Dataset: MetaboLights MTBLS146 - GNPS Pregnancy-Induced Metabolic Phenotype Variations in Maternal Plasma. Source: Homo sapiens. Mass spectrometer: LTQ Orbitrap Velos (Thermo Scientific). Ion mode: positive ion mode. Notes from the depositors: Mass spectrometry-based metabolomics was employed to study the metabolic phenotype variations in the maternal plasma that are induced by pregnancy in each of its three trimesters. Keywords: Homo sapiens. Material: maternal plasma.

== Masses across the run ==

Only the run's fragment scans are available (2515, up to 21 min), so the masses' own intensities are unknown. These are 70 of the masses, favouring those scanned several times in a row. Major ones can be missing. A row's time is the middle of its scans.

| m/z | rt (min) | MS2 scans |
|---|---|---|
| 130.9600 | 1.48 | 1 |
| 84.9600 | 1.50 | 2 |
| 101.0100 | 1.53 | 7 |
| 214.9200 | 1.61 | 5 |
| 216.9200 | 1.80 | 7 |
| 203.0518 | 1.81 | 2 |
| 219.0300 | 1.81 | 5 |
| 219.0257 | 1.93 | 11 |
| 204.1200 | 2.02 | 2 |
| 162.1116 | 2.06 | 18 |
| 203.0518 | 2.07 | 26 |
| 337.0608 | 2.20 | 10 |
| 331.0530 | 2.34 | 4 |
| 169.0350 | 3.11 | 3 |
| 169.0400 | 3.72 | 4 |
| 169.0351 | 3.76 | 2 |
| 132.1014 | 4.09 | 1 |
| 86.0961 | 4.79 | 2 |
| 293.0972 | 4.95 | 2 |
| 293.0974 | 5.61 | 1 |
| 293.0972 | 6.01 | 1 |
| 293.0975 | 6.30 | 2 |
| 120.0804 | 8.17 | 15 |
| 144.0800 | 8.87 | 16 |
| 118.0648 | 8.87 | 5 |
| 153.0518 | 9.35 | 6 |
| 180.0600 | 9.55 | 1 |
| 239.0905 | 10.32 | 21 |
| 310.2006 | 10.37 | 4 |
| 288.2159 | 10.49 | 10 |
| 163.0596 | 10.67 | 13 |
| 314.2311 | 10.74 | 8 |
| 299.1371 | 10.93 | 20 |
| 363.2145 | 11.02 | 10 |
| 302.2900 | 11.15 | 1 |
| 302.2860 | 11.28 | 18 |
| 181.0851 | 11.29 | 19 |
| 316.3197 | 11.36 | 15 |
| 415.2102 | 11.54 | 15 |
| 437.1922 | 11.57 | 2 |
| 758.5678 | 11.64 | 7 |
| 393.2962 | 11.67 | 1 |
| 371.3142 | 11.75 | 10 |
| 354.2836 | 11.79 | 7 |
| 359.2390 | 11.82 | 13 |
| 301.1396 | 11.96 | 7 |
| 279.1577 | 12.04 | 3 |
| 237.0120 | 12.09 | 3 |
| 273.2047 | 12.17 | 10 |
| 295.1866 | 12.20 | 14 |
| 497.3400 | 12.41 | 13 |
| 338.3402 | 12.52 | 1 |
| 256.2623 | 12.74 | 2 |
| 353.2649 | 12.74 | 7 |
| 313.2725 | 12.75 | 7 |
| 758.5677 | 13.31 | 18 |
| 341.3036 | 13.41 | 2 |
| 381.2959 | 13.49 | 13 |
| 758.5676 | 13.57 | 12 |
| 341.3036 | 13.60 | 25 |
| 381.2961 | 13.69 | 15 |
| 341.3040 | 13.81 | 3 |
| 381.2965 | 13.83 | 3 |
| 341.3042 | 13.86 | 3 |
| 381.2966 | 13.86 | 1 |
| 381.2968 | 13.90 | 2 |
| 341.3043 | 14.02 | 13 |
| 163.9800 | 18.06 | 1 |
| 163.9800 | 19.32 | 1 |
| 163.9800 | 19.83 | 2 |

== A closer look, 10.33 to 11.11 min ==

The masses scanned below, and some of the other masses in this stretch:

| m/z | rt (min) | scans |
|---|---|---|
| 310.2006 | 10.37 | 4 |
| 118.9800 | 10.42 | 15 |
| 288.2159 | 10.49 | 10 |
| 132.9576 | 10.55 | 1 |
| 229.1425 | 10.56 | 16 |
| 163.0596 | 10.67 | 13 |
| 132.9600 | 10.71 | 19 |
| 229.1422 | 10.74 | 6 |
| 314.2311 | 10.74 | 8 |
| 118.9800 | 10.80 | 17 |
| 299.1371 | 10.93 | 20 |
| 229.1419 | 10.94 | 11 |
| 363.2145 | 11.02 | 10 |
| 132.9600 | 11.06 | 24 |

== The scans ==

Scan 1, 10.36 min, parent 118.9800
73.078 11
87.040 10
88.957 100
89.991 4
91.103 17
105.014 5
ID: Reads as inorganic or metal-containing ion. This scan alone may not settle the call.

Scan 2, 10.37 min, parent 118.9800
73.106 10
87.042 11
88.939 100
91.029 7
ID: Reads as inorganic or metal-containing ion. This scan alone may not settle the call.

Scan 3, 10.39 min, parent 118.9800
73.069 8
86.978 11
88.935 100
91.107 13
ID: Reads as inorganic or metal-containing ion. This scan alone may not settle the call.

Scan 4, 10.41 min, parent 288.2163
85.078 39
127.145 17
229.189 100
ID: Best ion formula, uncertain: C15H30NO4+. This scan alone may not settle the call. Much of the strong signal is not assigned to this ion.

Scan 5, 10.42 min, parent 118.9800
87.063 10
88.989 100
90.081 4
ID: Reads as inorganic or metal-containing ion. This scan alone may not settle the call.

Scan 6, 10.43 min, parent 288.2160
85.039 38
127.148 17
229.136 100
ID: Composition C15H30NO4+; not identified further. This scan alone may not settle the call. Much of the strong signal is not assigned to this ion.

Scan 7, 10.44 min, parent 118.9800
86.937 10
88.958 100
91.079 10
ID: Reads as inorganic or metal-containing ion. This scan alone may not settle the call.

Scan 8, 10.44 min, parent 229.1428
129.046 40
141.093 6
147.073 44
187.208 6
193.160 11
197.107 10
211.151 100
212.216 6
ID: Best ion formula, uncertain: C12H21O4+. This scan alone may not settle the call. Much of the strong signal is not assigned to this ion.

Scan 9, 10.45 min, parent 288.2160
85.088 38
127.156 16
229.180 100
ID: Best ion formula, uncertain: C15H30NO4+. This scan alone may not settle the call.

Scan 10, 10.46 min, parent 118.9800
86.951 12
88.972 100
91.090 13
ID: Reads as inorganic or metal-containing ion.

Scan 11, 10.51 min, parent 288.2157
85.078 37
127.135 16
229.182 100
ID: Best ion formula, uncertain: C15H30NO4+. This scan alone may not settle the call.

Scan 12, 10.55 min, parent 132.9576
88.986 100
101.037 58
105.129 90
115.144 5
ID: Reads as inorganic or metal-containing ion. This scan alone may not settle the call.

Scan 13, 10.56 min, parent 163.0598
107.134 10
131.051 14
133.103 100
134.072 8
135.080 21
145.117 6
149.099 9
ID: Best ion formula, uncertain: C6H11O5+. This scan alone may not settle the call. Much of the strong signal is not assigned to this ion.

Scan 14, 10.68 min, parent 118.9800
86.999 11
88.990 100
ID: Reads as inorganic or metal-containing ion. This scan alone may not settle the call.

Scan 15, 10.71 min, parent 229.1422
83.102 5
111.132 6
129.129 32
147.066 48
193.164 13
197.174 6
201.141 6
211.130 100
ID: Precursor loses H2O to 211.130. Best ion formula, uncertain: C12H21O4+. This scan alone may not settle the call.

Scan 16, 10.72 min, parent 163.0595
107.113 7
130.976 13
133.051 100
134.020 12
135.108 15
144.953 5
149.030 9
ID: Best ion formula, uncertain: C6H11O5+. This scan alone may not settle the call.

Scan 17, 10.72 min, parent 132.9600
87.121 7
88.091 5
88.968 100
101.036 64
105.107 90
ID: Reads as inorganic or metal-containing ion. This scan alone may not settle the call.

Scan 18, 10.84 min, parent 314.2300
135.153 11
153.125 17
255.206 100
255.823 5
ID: Best ion formula, uncertain: C17H32NO4+. This scan alone may not settle the call. Much of the strong signal is not assigned to this ion.

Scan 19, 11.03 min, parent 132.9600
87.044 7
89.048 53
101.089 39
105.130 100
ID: Reads as inorganic or metal-containing ion. This scan alone may not settle the call.

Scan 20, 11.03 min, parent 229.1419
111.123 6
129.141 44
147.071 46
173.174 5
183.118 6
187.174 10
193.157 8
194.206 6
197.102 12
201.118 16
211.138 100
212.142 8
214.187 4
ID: Best ion formula, uncertain: C12H21O4+. This scan alone may not settle the call. Much of the strong signal is not assigned to this ion.

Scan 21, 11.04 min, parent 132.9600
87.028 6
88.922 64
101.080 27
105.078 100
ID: Reads as inorganic or metal-containing ion. This scan alone may not settle the call.

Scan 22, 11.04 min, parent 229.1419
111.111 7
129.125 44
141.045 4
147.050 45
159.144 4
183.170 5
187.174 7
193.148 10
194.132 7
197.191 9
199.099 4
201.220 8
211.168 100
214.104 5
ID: Best ion formula, uncertain: C12H21O4+. This scan alone may not settle the call. Much of the strong signal is not assigned to this ion.

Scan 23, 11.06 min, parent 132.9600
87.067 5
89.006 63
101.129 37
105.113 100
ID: Reads as inorganic or metal-containing ion. This scan alone may not settle the call.

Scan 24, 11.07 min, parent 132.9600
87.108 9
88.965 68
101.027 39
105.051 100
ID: Reads as inorganic or metal-containing ion. This scan alone may not settle the call.

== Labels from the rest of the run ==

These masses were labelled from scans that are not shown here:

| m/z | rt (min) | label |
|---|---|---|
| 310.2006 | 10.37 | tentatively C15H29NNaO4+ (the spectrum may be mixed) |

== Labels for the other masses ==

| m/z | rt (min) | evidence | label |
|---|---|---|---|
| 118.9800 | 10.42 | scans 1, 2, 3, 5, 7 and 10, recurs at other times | probably an inorganic or metal-containing ion (perhaps background, or a peak's tail) |
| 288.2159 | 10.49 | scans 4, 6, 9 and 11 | tentatively C15H30NO4+ (the spectrum may be mixed) |
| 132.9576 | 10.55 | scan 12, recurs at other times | probably an inorganic or metal-containing ion (perhaps background, or a peak's tail) |
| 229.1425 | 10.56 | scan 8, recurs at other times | tentatively C12H21O4+ (the spectrum may be mixed) (perhaps background, or a peak's tail) |
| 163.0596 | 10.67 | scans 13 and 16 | tentatively C6H11O5+ (the spectrum may be mixed) |
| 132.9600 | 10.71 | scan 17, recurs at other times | probably an inorganic or metal-containing ion (perhaps background, or a peak's tail) |
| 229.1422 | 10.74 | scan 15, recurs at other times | tentatively C12H21O4+ (perhaps background, or a peak's tail) |
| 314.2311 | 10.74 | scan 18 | tentatively C17H32NO4+ (the spectrum may be mixed) |
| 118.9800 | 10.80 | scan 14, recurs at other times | probably an inorganic or metal-containing ion (perhaps background, or a peak's tail) |
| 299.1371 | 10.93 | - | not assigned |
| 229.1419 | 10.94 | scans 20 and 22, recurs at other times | tentatively C12H21O4+ (the spectrum may be mixed) (perhaps background, or a peak's tail) |
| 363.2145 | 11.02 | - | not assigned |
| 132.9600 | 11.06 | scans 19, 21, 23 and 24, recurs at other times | probably an inorganic or metal-containing ion (perhaps background, or a peak's tail) |